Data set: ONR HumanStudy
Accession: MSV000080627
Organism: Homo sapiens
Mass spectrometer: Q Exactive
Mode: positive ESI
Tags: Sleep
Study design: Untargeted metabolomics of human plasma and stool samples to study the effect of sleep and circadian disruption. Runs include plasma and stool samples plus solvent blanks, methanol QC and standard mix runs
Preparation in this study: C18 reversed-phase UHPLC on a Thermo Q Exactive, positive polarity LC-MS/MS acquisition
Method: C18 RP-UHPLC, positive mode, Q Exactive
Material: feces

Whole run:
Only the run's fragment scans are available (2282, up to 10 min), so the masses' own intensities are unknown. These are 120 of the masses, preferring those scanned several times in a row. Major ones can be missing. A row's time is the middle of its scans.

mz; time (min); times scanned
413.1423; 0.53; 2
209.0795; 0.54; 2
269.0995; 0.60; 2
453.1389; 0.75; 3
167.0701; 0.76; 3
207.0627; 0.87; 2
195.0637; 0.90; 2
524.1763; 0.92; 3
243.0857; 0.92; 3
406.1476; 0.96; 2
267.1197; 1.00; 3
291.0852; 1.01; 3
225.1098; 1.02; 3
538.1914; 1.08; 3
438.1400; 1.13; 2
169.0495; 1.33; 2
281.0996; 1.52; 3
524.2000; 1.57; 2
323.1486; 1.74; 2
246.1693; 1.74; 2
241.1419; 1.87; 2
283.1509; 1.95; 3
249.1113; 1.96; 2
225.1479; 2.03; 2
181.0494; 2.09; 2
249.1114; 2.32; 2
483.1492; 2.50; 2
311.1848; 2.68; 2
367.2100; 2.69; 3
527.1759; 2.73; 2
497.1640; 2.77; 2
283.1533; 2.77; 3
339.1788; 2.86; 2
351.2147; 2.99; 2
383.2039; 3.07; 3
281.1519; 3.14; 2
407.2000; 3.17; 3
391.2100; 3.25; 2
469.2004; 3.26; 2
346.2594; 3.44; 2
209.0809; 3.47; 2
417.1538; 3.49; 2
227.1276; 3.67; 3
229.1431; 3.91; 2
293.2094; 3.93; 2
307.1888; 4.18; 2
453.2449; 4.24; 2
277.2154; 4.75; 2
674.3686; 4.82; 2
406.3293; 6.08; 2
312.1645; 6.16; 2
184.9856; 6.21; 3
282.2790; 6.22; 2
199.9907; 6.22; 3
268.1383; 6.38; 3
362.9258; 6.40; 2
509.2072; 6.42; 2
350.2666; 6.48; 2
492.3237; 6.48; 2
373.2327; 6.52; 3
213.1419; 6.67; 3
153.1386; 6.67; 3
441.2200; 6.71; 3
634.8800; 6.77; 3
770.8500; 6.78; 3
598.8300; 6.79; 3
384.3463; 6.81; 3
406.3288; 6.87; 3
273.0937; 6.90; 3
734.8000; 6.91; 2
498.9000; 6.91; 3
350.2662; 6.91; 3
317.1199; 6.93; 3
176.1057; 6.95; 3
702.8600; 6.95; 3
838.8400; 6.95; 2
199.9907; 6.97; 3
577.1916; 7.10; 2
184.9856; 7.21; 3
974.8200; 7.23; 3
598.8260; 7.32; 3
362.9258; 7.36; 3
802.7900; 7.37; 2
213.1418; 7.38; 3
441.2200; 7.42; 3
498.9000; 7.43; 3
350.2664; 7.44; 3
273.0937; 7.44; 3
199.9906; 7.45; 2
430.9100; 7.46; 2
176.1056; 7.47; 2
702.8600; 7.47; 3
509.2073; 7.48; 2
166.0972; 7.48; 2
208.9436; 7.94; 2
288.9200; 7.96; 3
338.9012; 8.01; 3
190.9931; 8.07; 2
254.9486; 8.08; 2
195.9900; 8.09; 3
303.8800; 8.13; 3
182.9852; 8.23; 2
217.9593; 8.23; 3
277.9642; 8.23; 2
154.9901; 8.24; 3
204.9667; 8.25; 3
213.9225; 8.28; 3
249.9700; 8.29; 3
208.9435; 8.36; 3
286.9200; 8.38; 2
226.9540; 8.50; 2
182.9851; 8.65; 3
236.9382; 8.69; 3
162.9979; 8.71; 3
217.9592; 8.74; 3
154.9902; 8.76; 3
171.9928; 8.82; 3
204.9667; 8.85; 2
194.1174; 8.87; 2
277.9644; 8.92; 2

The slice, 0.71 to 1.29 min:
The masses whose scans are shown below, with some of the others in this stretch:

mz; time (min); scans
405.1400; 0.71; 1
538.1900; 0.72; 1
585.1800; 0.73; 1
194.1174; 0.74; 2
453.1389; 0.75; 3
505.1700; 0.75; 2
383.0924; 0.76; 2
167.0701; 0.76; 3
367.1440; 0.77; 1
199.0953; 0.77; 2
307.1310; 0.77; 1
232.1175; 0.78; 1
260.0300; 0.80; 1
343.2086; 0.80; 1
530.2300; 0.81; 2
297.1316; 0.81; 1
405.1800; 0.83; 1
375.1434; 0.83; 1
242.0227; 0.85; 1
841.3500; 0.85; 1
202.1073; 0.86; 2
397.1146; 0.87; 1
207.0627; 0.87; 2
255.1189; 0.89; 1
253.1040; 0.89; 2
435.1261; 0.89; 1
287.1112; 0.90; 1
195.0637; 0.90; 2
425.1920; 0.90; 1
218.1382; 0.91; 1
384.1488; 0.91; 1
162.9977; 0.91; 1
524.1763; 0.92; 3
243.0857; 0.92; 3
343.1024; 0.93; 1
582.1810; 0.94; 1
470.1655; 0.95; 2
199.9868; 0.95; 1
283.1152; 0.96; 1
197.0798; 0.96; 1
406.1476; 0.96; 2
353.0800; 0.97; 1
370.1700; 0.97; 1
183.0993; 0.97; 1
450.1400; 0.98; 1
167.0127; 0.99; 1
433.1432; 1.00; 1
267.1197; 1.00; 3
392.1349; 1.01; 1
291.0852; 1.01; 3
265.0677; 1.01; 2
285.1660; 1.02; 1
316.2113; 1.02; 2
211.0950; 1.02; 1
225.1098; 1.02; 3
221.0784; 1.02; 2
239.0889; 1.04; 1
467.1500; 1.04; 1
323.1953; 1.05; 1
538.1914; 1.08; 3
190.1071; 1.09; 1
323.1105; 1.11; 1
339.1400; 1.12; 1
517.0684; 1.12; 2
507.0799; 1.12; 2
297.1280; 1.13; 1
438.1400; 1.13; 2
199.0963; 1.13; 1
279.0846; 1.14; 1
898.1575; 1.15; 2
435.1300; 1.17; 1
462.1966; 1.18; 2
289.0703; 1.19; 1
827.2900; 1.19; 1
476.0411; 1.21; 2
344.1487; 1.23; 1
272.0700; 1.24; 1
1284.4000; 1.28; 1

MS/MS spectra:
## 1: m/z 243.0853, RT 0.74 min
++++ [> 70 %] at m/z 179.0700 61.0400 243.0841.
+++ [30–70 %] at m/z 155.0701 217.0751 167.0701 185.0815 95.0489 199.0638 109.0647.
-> Composition C11H15O6+; not identified further. This scan alone may not settle the call.

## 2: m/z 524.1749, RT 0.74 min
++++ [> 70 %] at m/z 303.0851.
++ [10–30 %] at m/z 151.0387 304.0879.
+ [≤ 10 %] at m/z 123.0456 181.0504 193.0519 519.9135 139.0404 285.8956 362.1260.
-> Likely formula C24H26O12 ([M+NH4]+, ion C24H30NO12+). This scan alone may not settle the call.
Fragment ions: 303.0851: C16H15O6+; 151.0387: C8H7O3+

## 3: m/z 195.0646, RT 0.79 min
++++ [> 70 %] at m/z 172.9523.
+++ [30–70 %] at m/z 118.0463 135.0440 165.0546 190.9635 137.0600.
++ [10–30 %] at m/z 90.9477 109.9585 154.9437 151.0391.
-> Ion formula probably C10H11O4+. Some main peaks are unassigned, so the spectrum may be mixed.

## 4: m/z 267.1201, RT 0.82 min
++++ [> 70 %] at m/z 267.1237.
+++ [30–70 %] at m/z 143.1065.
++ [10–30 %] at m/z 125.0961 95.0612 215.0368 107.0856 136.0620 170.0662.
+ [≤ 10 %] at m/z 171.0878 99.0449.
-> Small ions: 107.0856 C8H11+, 99.0449 C5H7O2+.

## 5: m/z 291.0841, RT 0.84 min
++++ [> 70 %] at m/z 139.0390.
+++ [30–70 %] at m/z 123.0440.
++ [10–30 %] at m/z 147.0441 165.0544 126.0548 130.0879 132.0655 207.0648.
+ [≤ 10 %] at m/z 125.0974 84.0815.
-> Likely epicatechin, Oc1cc(O)c2c(c1)OC(c1ccc(O)c(O)c1)C(O)C2 (C15H14O6, [M+H]+). Class: Flavonoids.
Fragment ions: 207.0648: C11H11O4+ (C4H4O2 lost); 165.0544: C9H9O3+; 147.0441: C9H7O2+; 139.0390: C7H7O3+; 123.0440: C7H7O2+
Possible structures for C15H14O6 [M+H]+ (probability): epicatechin, Oc1cc(O)c2c(c1)OC(c1ccc(O)c(O)c1)C(O)C2, p=79%; something else, p=21%

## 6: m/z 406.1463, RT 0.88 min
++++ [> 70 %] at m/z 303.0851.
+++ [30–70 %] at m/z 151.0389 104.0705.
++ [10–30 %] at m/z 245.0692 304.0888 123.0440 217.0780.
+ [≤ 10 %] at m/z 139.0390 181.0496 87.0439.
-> Likely formula C20H23NO8 ([M+H]+, ion C20H24NO8+). Class: Flavonoids.
Fragment ions: 303.0851: C16H15O6+; 181.0496: C9H9O4+; 151.0389: C8H7O3+; 139.0390: C7H7O3+; 123.0440: C7H7O2+; 104.0705: C4H10NO2+; 87.0439: C4H7O2+
Possible structures for C20H23NO8 [M+H]+ (probability): O=C(O)CCCNCc1c(O)cc(O)c2c1OC(c1ccc(O)c(O)c1)C(O)C2 (in silico), p=20%; something else, p=80%

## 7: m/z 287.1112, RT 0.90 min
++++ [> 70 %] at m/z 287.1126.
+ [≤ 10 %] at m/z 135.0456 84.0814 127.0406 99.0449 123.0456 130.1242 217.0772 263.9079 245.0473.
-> Small ions: 99.0449 C5H7O2+, 84.0814 C5H10N+. Possible markers: 84.0814 (lysine or pipecolate immonium).

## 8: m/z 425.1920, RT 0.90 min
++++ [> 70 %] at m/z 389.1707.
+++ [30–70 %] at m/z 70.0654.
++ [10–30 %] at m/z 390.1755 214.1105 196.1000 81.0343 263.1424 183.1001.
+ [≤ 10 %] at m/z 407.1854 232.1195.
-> Precursor loses 2 H2O to 389.1707. Small ions: 81.0343 C5H5O+, 70.0654 C4H8N+. Possible markers: 70.0654 (proline immonium). Candidate ion formulas, none certain: C20H29N2O8+ 0.16.

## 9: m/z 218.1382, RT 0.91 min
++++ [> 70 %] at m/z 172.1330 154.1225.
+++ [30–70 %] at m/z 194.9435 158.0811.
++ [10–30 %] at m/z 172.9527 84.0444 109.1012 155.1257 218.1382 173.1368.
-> Composition C10H20NO4+; not identified further.
Fragment ions: 218.1382: precursor; 172.1330: C9H18NO2+ (CH2O2 lost); 158.0811: C7H12NO3+ (C3H8O lost); 154.1225: C9H16NO+ (CH2O2 + H2O lost); 109.1012: C8H13+; 84.0444: C4H6NO+

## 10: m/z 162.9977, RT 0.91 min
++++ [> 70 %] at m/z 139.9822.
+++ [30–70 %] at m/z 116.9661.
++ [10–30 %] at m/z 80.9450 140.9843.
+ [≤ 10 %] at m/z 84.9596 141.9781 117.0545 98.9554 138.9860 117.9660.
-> Reads as inorganic or metal-containing ion.

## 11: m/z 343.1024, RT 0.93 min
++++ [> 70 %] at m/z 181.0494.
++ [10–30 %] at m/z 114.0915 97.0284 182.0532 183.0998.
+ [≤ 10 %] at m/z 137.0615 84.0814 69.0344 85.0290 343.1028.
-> Ion formula probably C15H19O9+. The call may need more than this one scan.
Fragment ions: 343.1028: precursor; 181.0494: C9H9O4+; 97.0284: C5H5O2+; 69.0344: C4H5O+
Possible structures for C15H20O10 [M+H-H2O]+ (probability): COc1cc(C(=O)OCC2OC(O)C(O)C(O)C2O)cc(OC)c1O, p=20%; Benzoic acid + 1O, 2MeO, O-Hex, COc1cc(C(=O)OC2OC(CO)C(O)C(O)C2O)cc(OC)c1O, p=4%; something else, p=76%

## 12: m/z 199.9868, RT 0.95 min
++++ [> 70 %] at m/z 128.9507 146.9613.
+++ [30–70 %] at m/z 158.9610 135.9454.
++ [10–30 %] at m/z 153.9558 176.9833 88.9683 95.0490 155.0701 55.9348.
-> Reads as inorganic or metal-containing ion.

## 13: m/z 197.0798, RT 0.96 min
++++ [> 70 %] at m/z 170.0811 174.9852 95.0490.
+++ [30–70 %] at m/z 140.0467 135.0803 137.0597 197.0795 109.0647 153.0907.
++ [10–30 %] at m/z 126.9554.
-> Precursor loses CO2 to 153.0907, C2H4O2 to 137.0597.

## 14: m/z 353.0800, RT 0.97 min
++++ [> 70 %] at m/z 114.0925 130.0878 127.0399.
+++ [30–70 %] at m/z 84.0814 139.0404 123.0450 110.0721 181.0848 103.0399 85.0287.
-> Small ions: 123.0450 C7H7O2+, 114.0925 C6H12NO+, 85.0287 C4H5O2+, 84.0814 C5H10N+. Possible markers: 84.0814 (lysine or pipecolate immonium).

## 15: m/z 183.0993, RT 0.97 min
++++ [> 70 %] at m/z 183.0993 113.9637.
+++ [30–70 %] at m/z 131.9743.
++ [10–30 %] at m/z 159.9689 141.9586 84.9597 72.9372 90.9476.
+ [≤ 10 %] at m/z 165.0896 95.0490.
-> Reads as inorganic or metal-containing ion. This scan alone may not settle the call.

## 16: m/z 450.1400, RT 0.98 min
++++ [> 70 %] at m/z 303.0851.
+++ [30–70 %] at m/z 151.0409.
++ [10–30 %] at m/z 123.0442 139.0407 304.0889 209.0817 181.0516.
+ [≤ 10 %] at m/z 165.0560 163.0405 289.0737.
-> Ion formula probably C21H24NO10+.
Fragment ions: 303.0851: C16H15O6+; 209.0817: C11H13O4+; 123.0442: C7H7O2+
Possible structures for C21H23NO10 [M+H]+ (probability): O=C(O)CCC(NCc1c(O)cc(O)c2c1OC(c1ccc(O)c(O)c1)C(O)C2)C(=O)O (in silico), p=14%; something else, p=86%

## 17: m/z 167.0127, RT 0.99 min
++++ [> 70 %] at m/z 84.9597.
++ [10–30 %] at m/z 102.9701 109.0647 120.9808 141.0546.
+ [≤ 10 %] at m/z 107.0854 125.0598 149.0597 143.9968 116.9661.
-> Reads as inorganic or metal-containing ion. This scan alone may not settle the call.

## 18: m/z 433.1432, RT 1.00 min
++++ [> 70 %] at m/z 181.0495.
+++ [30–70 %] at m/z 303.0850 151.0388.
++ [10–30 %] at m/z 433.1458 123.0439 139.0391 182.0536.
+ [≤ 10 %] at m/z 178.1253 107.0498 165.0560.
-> Candidate ion formulas, none certain: C21H25N2O6S+ 0.18.

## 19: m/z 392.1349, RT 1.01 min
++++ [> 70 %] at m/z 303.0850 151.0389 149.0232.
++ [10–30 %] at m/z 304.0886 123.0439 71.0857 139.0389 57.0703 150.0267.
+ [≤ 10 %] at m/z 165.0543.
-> Likely formula C19H18O8 ([M+NH4]+, ion C19H22NO8+).
Fragment ions: 303.0850: C16H15O6+ (C3H7NO2 lost); 165.0543: C9H9O3+; 151.0389: C8H7O3+; 149.0232: C8H5O3+; 139.0389: C7H7O3+; 123.0439: C7H7O2+; 71.0857: C5H11+; 57.0703: C4H9+

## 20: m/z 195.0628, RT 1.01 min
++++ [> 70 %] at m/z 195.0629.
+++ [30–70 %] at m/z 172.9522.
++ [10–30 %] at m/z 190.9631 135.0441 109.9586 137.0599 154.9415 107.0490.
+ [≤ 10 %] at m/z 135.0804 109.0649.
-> Composition C8H12NaO4+; not identified further. This ion alone may not settle the call.

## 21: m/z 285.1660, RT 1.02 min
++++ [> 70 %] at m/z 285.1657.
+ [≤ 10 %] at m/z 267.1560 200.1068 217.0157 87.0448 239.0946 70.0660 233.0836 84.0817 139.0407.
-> Precursor loses H2O to 267.1560. Small ions: 87.0448 C4H7O2+, 84.0817 C5H10N+, 70.0660 C4H8N+. Possible markers: 84.0817 (lysine or pipecolate immonium), 70.0660 (proline immonium).

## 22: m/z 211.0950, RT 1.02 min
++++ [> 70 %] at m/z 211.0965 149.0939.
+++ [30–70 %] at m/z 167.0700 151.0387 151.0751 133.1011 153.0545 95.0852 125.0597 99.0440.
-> Ion formula probably C11H15O4+.
Fragment ions: 211.0965: precursor; 167.0700: C9H11O3+ (C2H4O lost); 153.0545: C8H9O3+ (C3H6O lost); 151.0751: C9H11O2+ (C2H4O2 lost); 151.0387: C8H7O3+ (C3H8O lost); 133.1011: C10H13+ (CH2O4 lost); 125.0597: C7H9O2+ (C4H6O2 lost); 99.0440: C5H7O2+; 95.0852: C7H11+

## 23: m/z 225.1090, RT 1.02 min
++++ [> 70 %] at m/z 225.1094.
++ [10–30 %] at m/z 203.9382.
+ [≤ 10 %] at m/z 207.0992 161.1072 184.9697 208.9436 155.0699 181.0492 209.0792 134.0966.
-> Ion formula probably C10H18NaO4+. This scan alone may not settle the call.

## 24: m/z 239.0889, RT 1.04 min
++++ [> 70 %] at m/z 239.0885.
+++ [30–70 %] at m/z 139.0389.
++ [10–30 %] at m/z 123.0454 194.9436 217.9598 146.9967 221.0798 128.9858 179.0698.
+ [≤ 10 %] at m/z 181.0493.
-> Precursor loses H2O to 221.0798.

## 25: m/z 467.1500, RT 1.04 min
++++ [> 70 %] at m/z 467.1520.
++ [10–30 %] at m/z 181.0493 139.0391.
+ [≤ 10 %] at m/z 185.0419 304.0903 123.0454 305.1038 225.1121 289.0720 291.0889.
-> Likely formula C20H28O11 ([M+Na]+, ion C20H28NaO11+). This ion alone may not settle the call.
Fragment ions: 467.1520: precursor; 305.1038: C16H17O6+; 225.1121: C12H17O4+; 185.0419: C6H10NaO5+; 181.0493: C9H9O4+; 139.0391: C7H7O3+

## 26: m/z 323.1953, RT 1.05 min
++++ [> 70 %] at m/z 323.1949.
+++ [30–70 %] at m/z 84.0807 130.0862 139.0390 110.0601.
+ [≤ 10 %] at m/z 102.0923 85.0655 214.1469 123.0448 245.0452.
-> Ion formula probably C17H27N2O4+.
Fragment ions: 323.1949: precursor; 139.0390: C7H7O3+; 130.0862: C6H12NO2+; 123.0448: C7H7O2+; 110.0601: C6H8NO+; 102.0923: C5H12NO+; 85.0655: C5H9O+; 84.0807: C5H10N+

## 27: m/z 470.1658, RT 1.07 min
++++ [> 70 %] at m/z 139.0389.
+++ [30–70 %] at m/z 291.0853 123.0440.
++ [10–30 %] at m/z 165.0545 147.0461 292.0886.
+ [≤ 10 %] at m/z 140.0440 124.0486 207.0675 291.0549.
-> [M+NH4]+ of C21H24O11; a weak lead is Catechin 7-O-glucopyranoside, OCC1OC(Oc2cc(O)c3c(c2)OC(c2ccc(O)c(O)c2)C(O)C3)C(O)C(O)C1O or something close to it. Class: Flavonoids.
Fragment ions: 291.0853: C15H15O6+; 165.0545: C9H9O3+; 139.0389: C7H7O3+; 123.0440: C7H7O2+
Possible structures for C21H24O11 [M+NH4]+ (probability): Catechin 7-O-glucopyranoside, OCC1OC(Oc2cc(O)c3c(c2)OC(c2ccc(O)c(O)c2)C(O)C3)C(O)C(O)C1O, p=38%; Catechin 3-O-glucose, OCC1OC(OC2Cc3c(O)cc(O)cc3OC2c2ccc(O)c(O)c2)C(O)C(O)C1O, p=11%; Catechin-5-O-glucoside, OCC1OC(Oc2cc(O)cc3c2CC(O)C(c2ccc(O)c(O)c2)O3)C(O)C(O)C1O, p=10%; Catechin 3'-glucoside, OCC1OC(Oc2cc(C3Oc4cc(O)cc(O)c4CC3O)ccc2O)C(O)C(O)C1O, p=4%; Catechin 4'-O-glucopyranoside, OCC1OC(Oc2ccc(C3Oc4cc(O)cc(O)c4CC3O)cc2O)C(O)C(O)C1O, p=4%; something else, p=33%

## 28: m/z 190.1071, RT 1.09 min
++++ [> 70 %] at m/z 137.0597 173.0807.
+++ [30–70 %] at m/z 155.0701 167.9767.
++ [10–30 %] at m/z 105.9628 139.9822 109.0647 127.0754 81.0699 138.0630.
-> Likely formula C8H12O4 ([M+NH4]+, ion C8H16NO4+).
Fragment ions: 173.0807: C8H13O4+ (NH3 lost); 155.0701: C8H11O3+ (H2O + NH3 lost); 137.0597: C8H9O2+ (2 H2O + NH3 lost); 127.0754: C7H11O2+ (CH5NO2 lost); 109.0647: C7H9O+; 81.0699: C6H9+

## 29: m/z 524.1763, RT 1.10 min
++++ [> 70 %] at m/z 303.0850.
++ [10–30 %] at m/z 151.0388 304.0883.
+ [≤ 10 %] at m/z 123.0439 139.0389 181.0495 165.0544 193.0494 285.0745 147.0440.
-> Likely formula C24H26O12 ([M+NH4]+, ion C24H30NO12+).
Fragment ions: 303.0850: C16H15O6+; 181.0495: C9H9O4+; 151.0388: C8H7O3+; 139.0389: C7H7O3+; 123.0439: C7H7O2+

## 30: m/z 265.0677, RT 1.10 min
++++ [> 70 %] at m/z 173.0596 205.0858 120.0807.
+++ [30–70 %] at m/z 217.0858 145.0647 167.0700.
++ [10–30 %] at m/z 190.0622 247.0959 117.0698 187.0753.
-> Unassigned.

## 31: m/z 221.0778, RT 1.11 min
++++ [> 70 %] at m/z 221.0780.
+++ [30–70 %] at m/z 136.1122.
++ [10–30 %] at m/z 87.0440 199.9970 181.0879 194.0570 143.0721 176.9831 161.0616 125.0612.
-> Ion formula probably C10H14NaO4+. This scan alone may not settle the call. Some main peaks are unassigned, so the spectrum may be mixed.

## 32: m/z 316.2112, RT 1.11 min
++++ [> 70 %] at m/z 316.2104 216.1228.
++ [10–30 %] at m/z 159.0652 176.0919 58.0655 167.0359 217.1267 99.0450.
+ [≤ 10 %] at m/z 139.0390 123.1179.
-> Tentatively COC(=O)CCC(=O)OCCN1C(C)(C)CC(O)CC1(C)C (C16H29NO5, [M+H]+).
Fragment ions: 316.2104: precursor; 216.1228: C10H18NO4+; 176.0919: C7H14NO4+; 159.0652: C7H11O4+; 139.0390: C7H7O3+; 123.1179: C9H15+; 99.0450: C5H7O2+; 58.0655: C3H8N+
Possible structures for C16H29NO5 [M+H]+ (probability): COC(=O)CCC(=O)OCCN1C(C)(C)CC(O)CC1(C)C, p=61%; C=C(CC(=O)OC)OOCCN1C(C)(C)CC(O)CC1(C)C, p=6%; COC(=O)CCC(=O)OCCN1C(C)(C)CCC(O)C1(C)C, p=3%; something else, p=30%

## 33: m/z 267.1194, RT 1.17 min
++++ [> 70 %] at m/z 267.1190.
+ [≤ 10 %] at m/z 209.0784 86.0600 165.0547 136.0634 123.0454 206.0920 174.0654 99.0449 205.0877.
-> Small ions: 99.0449 C5H7O2+, 86.0600 C4H8NO+.

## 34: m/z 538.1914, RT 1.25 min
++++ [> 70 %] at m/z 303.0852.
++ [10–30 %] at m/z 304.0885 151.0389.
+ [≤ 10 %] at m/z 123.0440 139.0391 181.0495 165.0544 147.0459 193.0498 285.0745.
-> Candidate ion formulas, none certain: C25H32NO12+ 0.41.

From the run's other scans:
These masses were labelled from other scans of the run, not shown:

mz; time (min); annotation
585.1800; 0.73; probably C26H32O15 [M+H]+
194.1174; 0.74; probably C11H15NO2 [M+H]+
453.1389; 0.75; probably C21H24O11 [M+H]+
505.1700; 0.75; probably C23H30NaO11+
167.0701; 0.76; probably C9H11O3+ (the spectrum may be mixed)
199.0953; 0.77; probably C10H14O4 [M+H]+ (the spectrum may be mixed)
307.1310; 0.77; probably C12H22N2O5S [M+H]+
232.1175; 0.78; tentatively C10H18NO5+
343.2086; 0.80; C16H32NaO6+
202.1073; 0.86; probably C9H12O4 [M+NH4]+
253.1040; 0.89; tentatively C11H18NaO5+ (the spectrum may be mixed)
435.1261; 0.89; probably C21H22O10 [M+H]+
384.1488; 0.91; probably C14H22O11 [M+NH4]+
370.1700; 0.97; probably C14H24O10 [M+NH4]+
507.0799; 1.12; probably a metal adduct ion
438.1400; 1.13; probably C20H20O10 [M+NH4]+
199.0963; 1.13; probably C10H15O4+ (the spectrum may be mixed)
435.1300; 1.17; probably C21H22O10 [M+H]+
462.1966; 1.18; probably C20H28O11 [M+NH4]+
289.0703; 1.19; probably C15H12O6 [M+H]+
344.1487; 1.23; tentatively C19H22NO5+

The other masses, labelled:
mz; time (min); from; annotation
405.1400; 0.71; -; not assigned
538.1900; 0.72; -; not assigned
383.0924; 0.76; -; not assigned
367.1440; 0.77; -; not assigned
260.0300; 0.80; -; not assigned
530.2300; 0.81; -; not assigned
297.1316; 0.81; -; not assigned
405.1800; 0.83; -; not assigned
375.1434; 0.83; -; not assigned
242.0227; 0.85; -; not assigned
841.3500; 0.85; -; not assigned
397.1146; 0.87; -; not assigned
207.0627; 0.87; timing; probably [M+Na]+ of the molecule that gives 202.1073 (C9H12O4)
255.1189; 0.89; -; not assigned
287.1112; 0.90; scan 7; not assigned
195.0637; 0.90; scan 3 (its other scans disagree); tentatively C10H11O4+ (the spectrum may be mixed)
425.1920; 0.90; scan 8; not assigned
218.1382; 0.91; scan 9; C10H20NO4+
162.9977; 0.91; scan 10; probably an inorganic or metal-containing ion
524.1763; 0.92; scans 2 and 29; probably C24H26O12 [M+NH4]+
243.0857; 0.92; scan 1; probably C11H15O6+
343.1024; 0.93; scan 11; tentatively C15H19O9+
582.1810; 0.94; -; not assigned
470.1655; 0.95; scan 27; tentatively Catechin 7-O-glucopyranoside or an isomer, C21H24O11 [M+NH4]+
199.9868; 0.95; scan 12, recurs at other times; probably an inorganic or metal-containing ion (perhaps background, or a peak's tail)
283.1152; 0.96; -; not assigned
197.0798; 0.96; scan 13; not assigned
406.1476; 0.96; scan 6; probably C20H23NO8 [M+H]+
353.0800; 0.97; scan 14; not assigned
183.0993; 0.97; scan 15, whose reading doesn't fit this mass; not assigned
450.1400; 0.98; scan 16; tentatively C21H24NO10+
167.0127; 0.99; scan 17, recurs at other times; probably an inorganic or metal-containing ion (perhaps background, or a peak's tail)
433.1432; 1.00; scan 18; not assigned
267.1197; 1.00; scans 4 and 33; not assigned
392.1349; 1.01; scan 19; probably C19H18O8 [M+NH4]+
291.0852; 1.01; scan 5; likely epicatechin, C15H14O6 [M+H]+
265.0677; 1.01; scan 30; not assigned
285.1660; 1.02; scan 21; not assigned
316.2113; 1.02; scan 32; tentatively COC(=O)CCC(=O)OCCN1C(C)(C)CC(O)CC1(C)C, C16H29NO5 [M+H]+, usually a lab contaminant
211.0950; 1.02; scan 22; tentatively C11H15O4+
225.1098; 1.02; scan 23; tentatively C10H18NaO4+
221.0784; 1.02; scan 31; tentatively C10H14NaO4+ (the spectrum may be mixed)
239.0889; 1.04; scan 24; not assigned
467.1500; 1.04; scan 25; probably C20H28O11 [M+Na]+
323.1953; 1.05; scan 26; tentatively C17H27N2O4+
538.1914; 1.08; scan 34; not assigned
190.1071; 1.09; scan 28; probably C8H12O4 [M+NH4]+
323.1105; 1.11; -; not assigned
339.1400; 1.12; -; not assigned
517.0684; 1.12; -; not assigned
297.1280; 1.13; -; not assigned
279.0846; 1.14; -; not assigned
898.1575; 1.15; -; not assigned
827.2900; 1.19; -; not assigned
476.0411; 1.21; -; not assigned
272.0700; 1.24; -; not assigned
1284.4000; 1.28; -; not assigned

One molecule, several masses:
- At 0.86 min, 2 masses probably come from one molecule, C9H12O4: 202.1073 [M+NH4]+ and 207.0627 [M+Na]+.